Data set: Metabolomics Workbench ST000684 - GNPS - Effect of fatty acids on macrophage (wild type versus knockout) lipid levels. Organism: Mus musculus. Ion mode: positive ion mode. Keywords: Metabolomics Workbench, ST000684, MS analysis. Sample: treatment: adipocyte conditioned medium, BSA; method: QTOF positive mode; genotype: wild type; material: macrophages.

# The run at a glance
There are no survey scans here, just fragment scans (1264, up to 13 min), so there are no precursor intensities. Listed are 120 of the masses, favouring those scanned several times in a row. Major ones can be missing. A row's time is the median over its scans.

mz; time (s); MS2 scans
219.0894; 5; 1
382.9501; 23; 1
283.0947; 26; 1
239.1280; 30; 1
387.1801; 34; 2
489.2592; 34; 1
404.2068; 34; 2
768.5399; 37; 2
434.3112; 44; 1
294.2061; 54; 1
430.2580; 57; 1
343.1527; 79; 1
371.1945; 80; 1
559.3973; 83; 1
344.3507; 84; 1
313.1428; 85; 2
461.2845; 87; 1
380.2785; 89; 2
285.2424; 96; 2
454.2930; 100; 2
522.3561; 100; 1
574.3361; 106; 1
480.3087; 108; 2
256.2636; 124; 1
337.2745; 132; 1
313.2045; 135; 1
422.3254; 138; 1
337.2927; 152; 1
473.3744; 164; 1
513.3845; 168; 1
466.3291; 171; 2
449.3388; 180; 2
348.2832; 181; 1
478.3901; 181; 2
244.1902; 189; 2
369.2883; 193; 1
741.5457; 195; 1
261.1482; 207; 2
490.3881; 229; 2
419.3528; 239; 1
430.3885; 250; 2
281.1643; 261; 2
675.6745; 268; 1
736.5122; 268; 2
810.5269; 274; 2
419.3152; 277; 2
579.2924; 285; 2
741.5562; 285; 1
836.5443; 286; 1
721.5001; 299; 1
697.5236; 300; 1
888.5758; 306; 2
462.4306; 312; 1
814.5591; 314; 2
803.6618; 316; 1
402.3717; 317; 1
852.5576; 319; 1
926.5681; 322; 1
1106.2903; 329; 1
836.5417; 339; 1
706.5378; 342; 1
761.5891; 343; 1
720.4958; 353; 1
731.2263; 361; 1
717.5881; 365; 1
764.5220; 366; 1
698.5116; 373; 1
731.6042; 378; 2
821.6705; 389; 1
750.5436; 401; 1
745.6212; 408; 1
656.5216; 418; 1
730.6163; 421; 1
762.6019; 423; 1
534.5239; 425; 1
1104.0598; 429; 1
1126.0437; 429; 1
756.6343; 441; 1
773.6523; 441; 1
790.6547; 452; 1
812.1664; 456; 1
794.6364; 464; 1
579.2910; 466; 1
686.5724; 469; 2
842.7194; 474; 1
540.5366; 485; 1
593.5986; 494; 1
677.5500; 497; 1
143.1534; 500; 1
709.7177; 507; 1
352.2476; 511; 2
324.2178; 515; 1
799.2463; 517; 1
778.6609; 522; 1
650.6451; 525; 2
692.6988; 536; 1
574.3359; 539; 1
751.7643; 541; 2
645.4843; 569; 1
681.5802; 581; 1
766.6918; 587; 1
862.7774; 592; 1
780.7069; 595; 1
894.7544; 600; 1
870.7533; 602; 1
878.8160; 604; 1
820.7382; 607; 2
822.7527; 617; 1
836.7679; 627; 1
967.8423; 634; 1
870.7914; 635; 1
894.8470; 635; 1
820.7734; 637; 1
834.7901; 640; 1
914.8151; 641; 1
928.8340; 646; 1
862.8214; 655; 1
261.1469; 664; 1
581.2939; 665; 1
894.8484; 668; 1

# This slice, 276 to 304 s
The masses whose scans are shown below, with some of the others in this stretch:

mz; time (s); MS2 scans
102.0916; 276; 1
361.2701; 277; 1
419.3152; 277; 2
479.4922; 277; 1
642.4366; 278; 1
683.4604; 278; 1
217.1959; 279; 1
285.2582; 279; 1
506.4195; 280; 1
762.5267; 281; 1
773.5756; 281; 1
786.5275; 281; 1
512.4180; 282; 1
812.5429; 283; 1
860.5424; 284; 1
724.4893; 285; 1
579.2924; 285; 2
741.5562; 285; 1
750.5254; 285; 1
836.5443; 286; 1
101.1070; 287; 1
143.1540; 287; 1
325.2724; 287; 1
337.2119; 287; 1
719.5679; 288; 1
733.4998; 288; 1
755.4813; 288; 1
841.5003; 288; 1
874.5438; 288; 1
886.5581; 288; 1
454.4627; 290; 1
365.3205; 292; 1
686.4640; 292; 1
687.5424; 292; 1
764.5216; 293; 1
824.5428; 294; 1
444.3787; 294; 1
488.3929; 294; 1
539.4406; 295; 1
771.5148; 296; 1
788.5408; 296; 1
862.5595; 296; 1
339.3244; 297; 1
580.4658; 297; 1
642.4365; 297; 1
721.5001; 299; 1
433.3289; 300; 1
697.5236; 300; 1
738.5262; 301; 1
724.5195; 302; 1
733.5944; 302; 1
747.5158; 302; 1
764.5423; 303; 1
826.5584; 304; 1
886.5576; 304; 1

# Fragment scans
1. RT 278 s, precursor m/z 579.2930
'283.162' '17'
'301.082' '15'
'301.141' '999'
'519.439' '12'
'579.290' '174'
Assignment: Ion formula probably C32H44NaO8+. Estimated probability 0.84.
Peak assignments:
- 579.290: precursor
- 301.141: C16H22NaO4+

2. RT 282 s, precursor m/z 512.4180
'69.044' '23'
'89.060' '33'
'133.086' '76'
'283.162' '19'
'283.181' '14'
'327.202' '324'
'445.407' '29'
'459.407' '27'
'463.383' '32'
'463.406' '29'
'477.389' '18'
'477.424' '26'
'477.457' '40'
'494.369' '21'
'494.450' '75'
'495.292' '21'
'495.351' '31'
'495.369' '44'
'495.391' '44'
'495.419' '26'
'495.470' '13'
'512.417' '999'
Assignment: C26H58NO8+; most likely C26H54O8 as [M+NH4]+. No structure assigned. A better scan would help confirm this. Estimated probability 0.77.
Peak assignments:
- 512.417: precursor
- 495.391: C26H55O8+ (NH3 lost)
- 327.202: C14H31O8+ (C12H27N lost)
- 133.086: C6H13O3+
- 89.060: C4H9O2+
Ranked candidates for C26H54O8 [M+NH4]+:
- Dodecylheptaglycol, CCCCCCCCCCCCOCCOCCOCCOCCOCCOCCOCCO, p=0.13
- CCCCCCCCCCC(C)OCCOCCOCCOCCOCCOCCOCCO (in silico), p=0.05
- CCCCCCCC(CCCC)OCCOCCOCCOCCOCCOCCOCCO, p=0.04
- other, p=0.78

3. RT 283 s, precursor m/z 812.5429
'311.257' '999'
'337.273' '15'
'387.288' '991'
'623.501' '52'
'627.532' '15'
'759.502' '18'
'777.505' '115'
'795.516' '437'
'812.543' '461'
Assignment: Ion formula probably C44H79NO10P+.
Peak assignments:
- 812.543: precursor
- 795.516: C44H76O10P+ (NH3 lost)
- 777.505: C44H74O9P+ (H2O + NH3 lost)
- 387.288: C25H39O3+
- 311.257: C19H35O3+

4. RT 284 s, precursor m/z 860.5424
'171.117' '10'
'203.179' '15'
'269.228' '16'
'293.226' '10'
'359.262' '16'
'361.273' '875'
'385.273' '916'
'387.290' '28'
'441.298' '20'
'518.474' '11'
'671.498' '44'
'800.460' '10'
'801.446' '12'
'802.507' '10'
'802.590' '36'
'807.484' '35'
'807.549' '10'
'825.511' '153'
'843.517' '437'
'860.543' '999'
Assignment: Ion formula probably C48H79NO10P+.
Peak assignments:
- 860.543: precursor
- 843.517: C48H76O10P+ (NH3 lost)
- 825.511: C48H74O9P+ (H2O + NH3 lost)
- 385.273: C25H37O3+
- 361.273: C23H37O3+

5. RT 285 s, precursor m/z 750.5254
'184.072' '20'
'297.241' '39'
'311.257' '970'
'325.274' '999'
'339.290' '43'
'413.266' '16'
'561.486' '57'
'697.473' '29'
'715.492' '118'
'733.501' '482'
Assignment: C39H77NO10P+; most likely C39H73O10P as [M+NH4]+. No structure assigned. Estimated probability 0.79.
Peak assignments:
- 733.501: C39H74O10P+ (NH3 lost)
- 715.492: C39H72O9P+ (H2O + NH3 lost)
- 561.486: C36H65O4+
- 339.290: C21H39O3+
- 325.274: C20H37O3+
- 311.257: C19H35O3+

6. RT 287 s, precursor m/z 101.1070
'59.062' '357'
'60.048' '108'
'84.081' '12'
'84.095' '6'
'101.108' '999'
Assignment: Ion formula probably C5H13N2+. May be an in-source fragment.

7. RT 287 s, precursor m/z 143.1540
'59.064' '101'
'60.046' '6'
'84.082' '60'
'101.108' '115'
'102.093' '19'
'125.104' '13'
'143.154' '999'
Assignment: C8H19N2+; most likely C8H18N2 as [M+H]+. No structure assigned.

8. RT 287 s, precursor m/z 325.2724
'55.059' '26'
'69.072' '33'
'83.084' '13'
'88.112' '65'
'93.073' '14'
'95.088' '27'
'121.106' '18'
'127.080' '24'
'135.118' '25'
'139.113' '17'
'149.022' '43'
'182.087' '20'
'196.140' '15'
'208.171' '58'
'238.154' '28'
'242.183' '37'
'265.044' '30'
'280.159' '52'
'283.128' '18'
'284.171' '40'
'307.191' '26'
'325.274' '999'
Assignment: Low-mass fragments fit 135.118 C10H15+, 88.112 C5H14N+.

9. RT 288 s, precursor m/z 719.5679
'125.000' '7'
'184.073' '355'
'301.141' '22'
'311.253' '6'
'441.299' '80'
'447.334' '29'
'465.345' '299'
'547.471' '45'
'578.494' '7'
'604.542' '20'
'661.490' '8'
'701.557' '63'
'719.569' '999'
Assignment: C39H80N2O7P+; most likely C39H79N2O7P as [M+H]+. No structure assigned. Estimated probability 0.90.
Peak assignments:
- 719.569: precursor
- 701.557: C39H78N2O6P+ (H2O lost)
- 604.542: C35H75NO4P+ (C4H5NO3 lost)
- 465.345: C23H50N2O5P+
- 447.334: C23H48N2O4P+
- 441.299: C21H46O7P+
- 184.073: C5H15NO4P+

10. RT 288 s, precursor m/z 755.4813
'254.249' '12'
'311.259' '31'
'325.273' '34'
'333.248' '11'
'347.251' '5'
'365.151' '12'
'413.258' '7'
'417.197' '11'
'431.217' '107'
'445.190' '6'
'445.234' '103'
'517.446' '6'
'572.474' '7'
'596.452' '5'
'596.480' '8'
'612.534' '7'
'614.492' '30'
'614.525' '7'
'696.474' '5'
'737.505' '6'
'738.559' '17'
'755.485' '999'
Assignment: Appears at about the same time as scan 5, and together they fit one molecule, C39H73O10P, as [M+NH4]+ there and [M+Na]+ here. The ion is then C39H73NaO10P+.
Peak assignments:
- 755.485: precursor
- 517.446: C30H61O6+
- 325.273: C20H37O3+
- 311.259: C19H35O3+

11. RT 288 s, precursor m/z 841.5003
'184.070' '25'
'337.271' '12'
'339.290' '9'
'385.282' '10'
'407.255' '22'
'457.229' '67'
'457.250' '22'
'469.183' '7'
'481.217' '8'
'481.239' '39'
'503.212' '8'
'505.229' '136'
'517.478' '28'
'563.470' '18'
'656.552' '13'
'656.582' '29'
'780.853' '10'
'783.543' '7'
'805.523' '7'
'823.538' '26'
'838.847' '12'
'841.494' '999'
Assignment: Ion formula probably C46H75NaO10P+.

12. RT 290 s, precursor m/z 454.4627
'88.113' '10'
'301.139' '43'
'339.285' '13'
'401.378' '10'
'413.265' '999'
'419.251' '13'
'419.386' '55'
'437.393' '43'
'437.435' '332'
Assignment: Ion formula probably C29H60NO2+. Much of the strong signal is not assigned to this ion.

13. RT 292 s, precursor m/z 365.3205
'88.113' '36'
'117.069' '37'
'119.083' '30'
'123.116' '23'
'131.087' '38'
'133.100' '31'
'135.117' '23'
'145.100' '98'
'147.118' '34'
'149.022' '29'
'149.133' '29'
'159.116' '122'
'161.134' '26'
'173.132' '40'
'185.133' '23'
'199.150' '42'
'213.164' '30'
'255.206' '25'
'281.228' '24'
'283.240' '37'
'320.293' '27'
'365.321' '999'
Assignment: Ion formula C27H41+; adduct and structure open. A better scan would help confirm this.

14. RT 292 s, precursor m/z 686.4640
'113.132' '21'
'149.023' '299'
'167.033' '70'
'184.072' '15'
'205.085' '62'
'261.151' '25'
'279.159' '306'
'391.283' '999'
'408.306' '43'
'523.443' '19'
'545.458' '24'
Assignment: Ion formula probably C40H64NO8+. This ion alone may not settle the call. Estimated probability 0.56.
Peak assignments:
- 391.283: C24H39O4+
- 279.159: C16H23O4+
- 205.085: C12H13O3+
- 167.033: C8H7O4+
- 149.023: C8H5O3+

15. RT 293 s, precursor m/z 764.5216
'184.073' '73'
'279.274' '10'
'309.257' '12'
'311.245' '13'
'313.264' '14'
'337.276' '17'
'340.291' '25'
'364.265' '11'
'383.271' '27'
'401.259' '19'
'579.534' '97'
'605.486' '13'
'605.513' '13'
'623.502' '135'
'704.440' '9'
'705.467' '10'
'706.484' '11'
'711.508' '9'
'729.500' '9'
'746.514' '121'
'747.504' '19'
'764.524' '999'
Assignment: Ion formula probably C43H75NO8P+. Estimated probability 0.90. Class: Glycerophospholipids.
Peak assignments:
- 764.524: precursor
- 746.514: C43H73NO7P+ (H2O lost)
- 706.484: C40H69NO7P+ (C3H6O lost)
- 623.502: C41H67O4+ (C2H8NO4P lost)
- 605.513: C38H69O5+ (C5H6NO3P lost)
- 579.534: C37H71O4+ (C6H4NO4P lost)
- 364.265: C25H34NO+
- 337.276: C24H35N+•
- 309.257: C23H33+
- 184.073: C5H15NO4P+

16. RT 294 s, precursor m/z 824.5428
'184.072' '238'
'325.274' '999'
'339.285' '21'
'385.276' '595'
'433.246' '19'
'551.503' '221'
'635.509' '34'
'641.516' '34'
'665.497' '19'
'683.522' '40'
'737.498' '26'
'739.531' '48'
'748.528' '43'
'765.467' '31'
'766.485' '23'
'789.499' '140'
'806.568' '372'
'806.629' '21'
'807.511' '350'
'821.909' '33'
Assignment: C45H79NO10P+; most likely C45H78NO10P as [M+H]+. No structure assigned. Estimated probability 0.85. Class: Glycerophospholipids.
Peak assignments:
- 807.511: C45H76O10P+ (NH3 lost)
- 748.528: C43H75NO7P+ (C2H4O3 lost)
- 551.503: C35H67O4+
- 385.276: C28H35N+•
- 325.274: C20H37O3+
- 184.072: C5H15NO4P+

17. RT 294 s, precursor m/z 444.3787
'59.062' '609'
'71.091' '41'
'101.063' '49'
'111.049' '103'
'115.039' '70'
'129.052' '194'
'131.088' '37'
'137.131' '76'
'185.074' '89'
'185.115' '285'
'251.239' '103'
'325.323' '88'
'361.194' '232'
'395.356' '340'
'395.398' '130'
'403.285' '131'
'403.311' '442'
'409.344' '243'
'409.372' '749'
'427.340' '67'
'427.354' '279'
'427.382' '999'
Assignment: Neutral losses: NH3 to 427.354. Low-mass fragments fit 115.039 C5H7O3+.

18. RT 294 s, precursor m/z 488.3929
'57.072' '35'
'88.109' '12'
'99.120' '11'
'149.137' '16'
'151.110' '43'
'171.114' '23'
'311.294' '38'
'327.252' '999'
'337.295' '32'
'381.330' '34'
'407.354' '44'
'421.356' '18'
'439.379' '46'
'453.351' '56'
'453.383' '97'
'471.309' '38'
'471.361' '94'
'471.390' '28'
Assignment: C27H54NO6+; most likely C27H50O6 as [M+NH4]+. No structure assigned. Estimated probability 0.96. Class: Glycerolipids.
Peak assignments:
- 407.354: C26H47O3+
- 327.252: C19H35O4+ (C8H19NO2 lost)

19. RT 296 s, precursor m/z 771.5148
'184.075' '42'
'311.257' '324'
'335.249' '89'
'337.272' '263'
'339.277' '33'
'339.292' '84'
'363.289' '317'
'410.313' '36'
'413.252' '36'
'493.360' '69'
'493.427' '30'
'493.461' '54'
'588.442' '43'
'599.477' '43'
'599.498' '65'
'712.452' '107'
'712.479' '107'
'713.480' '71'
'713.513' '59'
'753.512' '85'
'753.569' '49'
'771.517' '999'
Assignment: C42H76O10P+; most likely C42H75O10P as [M+H]+. No structure assigned. Estimated probability 0.76. Class: Glycerophospholipids.
Peak assignments:
- 771.517: precursor
- 713.513: C40H74O8P+ (C2H2O2 lost)
- 599.477: C35H68O5P+ (C7H8O5 lost)
- 493.461: C32H61O3+
- 493.427: C31H57O4+
- 413.252: C22H37O7+
- 363.289: C23H39O3+
- 337.272: C21H37O3+
- 311.257: C19H35O3+

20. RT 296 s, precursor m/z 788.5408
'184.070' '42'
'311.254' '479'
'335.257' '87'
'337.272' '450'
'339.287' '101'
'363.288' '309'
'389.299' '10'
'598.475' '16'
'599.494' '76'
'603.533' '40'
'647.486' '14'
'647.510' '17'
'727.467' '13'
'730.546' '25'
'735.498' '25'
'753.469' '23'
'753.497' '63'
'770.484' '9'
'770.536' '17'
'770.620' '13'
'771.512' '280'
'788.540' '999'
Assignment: Elutes with scan 19, and the two masses fit one molecule, C42H75O10P, as [M+H]+ there and [M+NH4]+ here. That would make the ion C42H79NO10P+.
Peak assignments:
- 788.540: precursor
- 771.512: C42H76O10P+ (NH3 lost)
- 735.498: C42H72O8P+ (2 H2O + NH3 lost)
- 603.533: C39H71O4+ (C3H8NO6P lost)
- 363.288: C23H39O3+
- 339.287: C21H39O3+
- 337.272: C21H37O3+
- 335.257: C21H35O3+

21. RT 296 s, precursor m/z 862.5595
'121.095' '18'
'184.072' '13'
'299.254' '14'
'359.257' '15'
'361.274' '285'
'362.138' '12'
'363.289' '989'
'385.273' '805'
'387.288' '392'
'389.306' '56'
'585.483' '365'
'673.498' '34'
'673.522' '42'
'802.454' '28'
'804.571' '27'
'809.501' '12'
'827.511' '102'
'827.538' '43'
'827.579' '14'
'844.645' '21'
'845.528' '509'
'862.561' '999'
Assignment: Ion formula probably C48H81NO10P+.
Peak assignments:
- 862.561: precursor
- 845.528: C48H78O10P+ (NH3 lost)
- 585.483: C38H65O4+
- 389.306: C25H41O3+
- 387.288: C25H39O3+
- 363.289: C23H39O3+
- 361.274: C23H37O3+

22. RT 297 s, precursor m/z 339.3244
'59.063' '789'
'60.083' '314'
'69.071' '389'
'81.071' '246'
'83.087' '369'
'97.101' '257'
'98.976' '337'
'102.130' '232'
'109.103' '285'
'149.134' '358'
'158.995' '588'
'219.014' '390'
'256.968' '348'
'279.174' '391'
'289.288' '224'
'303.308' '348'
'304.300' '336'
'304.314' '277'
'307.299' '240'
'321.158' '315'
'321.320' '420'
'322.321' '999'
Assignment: Neutral losses: CH4O to 307.299. Low-mass fragments fit 97.101 C7H13+, 81.071 C6H9+, 69.071 C5H9+.

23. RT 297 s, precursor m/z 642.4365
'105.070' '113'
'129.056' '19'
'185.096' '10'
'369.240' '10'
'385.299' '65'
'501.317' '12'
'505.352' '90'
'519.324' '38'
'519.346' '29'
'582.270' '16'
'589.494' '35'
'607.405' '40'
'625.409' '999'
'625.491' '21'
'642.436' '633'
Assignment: Ion formula probably C38H60NO7+. Estimated probability 0.51.
Peak assignments:
- 642.436: precursor
- 625.409: C38H57O7+ (NH3 lost)
- 505.352: C30H49O6+ (C8H11NO lost)
- 105.070: C8H9+
Ranked candidates for C38H56O7 [M+NH4]+:
- CCCCCCCCCCCCCCCC(=O)OCC(O)C1OC(c2ccc(C)cc2)OC2COC(c3ccc(C)cc3)OC21 (in silico), p=0.10
- other, p=0.90

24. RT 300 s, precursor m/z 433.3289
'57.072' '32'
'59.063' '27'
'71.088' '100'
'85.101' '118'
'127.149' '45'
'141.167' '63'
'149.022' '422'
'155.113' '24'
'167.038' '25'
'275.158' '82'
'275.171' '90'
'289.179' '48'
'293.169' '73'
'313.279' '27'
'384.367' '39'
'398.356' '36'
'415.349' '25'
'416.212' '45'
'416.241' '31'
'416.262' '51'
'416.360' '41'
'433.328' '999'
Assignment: C27H45O4+; most likely C27H44O4 as [M+H]+. No structure assigned. Estimated probability 0.89. Class: Benzene and substituted derivatives. A better scan would help confirm this.
Peak assignments:
- 433.328: precursor
- 289.179: C18H25O3+ (C9H20O lost)
- 149.022: C8H5O3+
- 85.101: C6H13+
Ranked candidates for C27H44O4 [M+H]+:
- 2-O-decyl 1-O-nonyl benzene-1,2-dicarboxylate, CCCCCCCCCCOC(=O)c1ccccc1C(=O)OCCCCCCCCC, p=0.11
- other, p=0.89

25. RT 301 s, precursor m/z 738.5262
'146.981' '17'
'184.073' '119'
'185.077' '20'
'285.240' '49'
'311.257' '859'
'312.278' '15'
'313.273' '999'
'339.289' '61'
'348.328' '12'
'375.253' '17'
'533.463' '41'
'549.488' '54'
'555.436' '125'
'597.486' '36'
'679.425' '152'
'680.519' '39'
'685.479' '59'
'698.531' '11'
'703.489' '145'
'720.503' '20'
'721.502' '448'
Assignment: Ion formula probably C38H77NO10P+. This ion alone may not settle the call. Estimated probability 0.73.
Peak assignments:
- 721.502: C38H74O10P+ (NH3 lost)
- 703.489: C38H72O9P+ (H2O + NH3 lost)
- 685.479: C38H70O8P+ (2 H2O + NH3 lost)
- 555.436: C29H64O7P+ (C9H13NO3 lost)
- 549.488: C35H65O4+
- 339.289: C21H39O3+
- 313.273: C19H37O3+
- 311.257: C19H35O3+
- 285.240: C17H33O3+
- 184.073: C5H15NO4P+

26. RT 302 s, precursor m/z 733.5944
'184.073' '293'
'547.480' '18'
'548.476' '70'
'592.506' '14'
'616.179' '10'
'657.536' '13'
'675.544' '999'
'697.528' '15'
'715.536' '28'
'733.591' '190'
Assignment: Candidate ion formulas, none certain: C40H81N2O9+, score 0.09.

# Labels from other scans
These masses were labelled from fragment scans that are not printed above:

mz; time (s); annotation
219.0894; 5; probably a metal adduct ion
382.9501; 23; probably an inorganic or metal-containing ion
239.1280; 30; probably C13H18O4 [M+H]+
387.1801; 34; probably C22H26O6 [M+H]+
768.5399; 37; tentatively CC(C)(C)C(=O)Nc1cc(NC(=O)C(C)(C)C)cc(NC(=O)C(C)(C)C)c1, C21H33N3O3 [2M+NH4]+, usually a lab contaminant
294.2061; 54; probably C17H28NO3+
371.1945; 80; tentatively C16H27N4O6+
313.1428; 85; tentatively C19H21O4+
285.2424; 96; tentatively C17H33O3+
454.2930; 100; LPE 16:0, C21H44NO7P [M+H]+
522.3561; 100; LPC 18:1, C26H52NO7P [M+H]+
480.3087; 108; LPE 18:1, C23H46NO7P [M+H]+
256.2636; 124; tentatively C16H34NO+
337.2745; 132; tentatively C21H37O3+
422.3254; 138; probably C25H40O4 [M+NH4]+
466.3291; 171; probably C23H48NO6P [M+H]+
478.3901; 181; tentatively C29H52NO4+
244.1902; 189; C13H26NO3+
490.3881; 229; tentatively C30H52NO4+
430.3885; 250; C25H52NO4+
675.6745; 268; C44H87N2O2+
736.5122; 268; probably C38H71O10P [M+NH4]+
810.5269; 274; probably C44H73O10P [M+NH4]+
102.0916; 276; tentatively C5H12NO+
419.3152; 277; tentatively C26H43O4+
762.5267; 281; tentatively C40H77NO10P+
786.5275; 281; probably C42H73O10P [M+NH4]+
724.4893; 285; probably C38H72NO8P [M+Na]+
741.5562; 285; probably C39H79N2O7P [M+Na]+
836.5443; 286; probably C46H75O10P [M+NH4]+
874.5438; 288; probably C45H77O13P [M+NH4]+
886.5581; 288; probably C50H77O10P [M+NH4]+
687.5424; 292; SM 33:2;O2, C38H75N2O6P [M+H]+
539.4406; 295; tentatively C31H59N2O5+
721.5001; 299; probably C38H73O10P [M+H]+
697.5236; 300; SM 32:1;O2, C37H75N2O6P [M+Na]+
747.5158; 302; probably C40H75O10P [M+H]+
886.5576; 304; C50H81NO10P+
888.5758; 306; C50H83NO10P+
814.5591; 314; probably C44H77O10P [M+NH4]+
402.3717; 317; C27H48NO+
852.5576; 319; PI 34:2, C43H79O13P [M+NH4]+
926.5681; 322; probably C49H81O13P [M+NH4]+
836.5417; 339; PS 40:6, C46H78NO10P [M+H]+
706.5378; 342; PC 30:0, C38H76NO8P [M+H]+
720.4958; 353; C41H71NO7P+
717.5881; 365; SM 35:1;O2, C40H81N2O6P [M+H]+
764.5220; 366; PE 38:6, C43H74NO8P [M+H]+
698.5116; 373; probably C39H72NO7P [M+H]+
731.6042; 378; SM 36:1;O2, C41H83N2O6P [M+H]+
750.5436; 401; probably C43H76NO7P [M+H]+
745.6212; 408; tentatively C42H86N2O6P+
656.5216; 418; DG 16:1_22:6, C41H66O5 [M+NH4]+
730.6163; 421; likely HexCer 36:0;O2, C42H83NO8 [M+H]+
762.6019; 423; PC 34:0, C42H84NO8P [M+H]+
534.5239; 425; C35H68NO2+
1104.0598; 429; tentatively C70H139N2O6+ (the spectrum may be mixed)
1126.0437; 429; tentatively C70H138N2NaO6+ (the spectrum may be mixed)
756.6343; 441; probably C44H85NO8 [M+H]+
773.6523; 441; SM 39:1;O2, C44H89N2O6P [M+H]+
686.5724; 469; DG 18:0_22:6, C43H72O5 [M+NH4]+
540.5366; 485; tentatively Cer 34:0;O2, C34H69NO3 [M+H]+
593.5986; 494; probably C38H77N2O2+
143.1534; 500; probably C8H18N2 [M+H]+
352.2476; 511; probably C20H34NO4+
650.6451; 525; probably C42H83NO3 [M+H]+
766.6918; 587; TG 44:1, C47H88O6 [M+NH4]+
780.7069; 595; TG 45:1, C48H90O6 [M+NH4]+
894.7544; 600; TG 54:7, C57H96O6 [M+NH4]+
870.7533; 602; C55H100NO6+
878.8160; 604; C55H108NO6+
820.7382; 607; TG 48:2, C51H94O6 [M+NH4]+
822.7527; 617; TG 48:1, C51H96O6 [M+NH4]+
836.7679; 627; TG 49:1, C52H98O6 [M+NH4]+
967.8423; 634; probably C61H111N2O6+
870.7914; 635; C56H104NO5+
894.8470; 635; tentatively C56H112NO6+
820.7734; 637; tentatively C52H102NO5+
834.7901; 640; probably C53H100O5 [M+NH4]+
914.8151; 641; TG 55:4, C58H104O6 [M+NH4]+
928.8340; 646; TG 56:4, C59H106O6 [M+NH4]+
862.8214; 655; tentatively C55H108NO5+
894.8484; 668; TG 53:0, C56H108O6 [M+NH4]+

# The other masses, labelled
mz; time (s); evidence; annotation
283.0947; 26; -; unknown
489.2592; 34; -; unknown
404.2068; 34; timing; probably [M+NH4]+ of the molecule that gives 387.1801 (C22H26O6)
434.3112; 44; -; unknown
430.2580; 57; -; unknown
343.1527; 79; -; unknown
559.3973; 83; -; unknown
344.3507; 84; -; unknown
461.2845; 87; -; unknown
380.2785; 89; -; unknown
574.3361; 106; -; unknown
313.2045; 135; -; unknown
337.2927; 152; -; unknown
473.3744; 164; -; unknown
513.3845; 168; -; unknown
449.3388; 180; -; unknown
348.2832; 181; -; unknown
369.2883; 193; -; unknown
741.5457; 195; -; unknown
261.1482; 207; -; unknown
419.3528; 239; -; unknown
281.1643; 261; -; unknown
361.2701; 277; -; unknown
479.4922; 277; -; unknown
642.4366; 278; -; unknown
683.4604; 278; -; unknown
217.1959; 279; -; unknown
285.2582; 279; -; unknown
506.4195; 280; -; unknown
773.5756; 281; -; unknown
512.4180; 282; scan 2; probably C26H54O8 [M+NH4]+
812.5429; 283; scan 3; tentatively C44H79NO10P+
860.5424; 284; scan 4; tentatively C48H79NO10P+
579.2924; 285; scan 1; tentatively C32H44NaO8+
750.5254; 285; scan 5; probably C39H73O10P [M+NH4]+
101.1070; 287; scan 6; tentatively C5H13N2+
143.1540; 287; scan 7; probably C8H18N2 [M+H]+
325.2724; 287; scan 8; unknown
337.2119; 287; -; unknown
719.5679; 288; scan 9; probably C39H79N2O7P [M+H]+
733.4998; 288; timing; probably [M+H]+ of the molecule that gives 750.5254 (C39H73O10P)
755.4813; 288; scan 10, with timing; probably [M+Na]+ of the molecule that gives 750.5254 (C39H73O10P)
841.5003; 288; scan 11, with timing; probably [M+Na]+ of the molecule that gives 836.5443 (C46H75O10P)
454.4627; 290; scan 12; tentatively C29H60NO2+ (the spectrum may be mixed)
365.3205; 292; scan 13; probably C27H41+
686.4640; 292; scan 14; tentatively C40H64NO8+
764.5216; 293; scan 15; tentatively C43H75NO8P+
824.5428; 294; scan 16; probably C45H78NO10P [M+H]+
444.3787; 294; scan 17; unknown
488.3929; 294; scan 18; probably C27H50O6 [M+NH4]+
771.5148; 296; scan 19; probably C42H75O10P [M+H]+
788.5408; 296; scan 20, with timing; probably [M+NH4]+ of the molecule that gives 771.5148 (C42H75O10P)
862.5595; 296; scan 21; tentatively C48H81NO10P+
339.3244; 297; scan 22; unknown
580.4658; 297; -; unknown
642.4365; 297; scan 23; tentatively C38H60NO7+
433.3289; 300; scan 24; probably C27H44O4 [M+H]+
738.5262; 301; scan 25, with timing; probably [M+NH4]+ of the molecule that gives 721.5001 (C38H73O10P)
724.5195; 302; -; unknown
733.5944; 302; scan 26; unknown
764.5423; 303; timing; probably [M+NH4]+ of the molecule that gives 747.5158 (C40H75O10P)
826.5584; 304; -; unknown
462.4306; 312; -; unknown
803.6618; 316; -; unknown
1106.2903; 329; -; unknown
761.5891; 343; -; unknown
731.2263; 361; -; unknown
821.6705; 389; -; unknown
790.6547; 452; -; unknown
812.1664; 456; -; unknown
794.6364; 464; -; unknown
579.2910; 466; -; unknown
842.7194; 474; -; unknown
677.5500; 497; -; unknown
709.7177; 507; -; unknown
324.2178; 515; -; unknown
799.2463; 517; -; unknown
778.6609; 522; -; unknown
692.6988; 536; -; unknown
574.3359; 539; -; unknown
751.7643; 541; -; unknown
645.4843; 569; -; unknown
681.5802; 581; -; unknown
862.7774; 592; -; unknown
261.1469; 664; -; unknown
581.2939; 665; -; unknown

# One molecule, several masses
- At 34 s, 2 masses probably come from one molecule, C22H26O6: 387.1801 [M+H]+ and 404.2068 [M+NH4]+.
- At 285 s, 3 masses probably come from one molecule, C39H73O10P: 750.5254 [M+NH4]+, 733.4998 [M+H]+ and 755.4813 [M+Na]+.
- At 286 s, 2 masses probably come from one molecule, C46H75O10P: 836.5443 [M+NH4]+ and 841.5003 [M+Na]+.
- At 296 s, 2 masses probably come from one molecule, C42H75O10P: 771.5148 [M+H]+ and 788.5408 [M+NH4]+.
- At 299 s, 2 masses probably come from one molecule, C38H73O10P: 721.5001 [M+H]+ and 738.5262 [M+NH4]+.
- At 302 s, 2 masses probably come from one molecule, C40H75O10P: 747.5158 [M+H]+ and 764.5423 [M+NH4]+.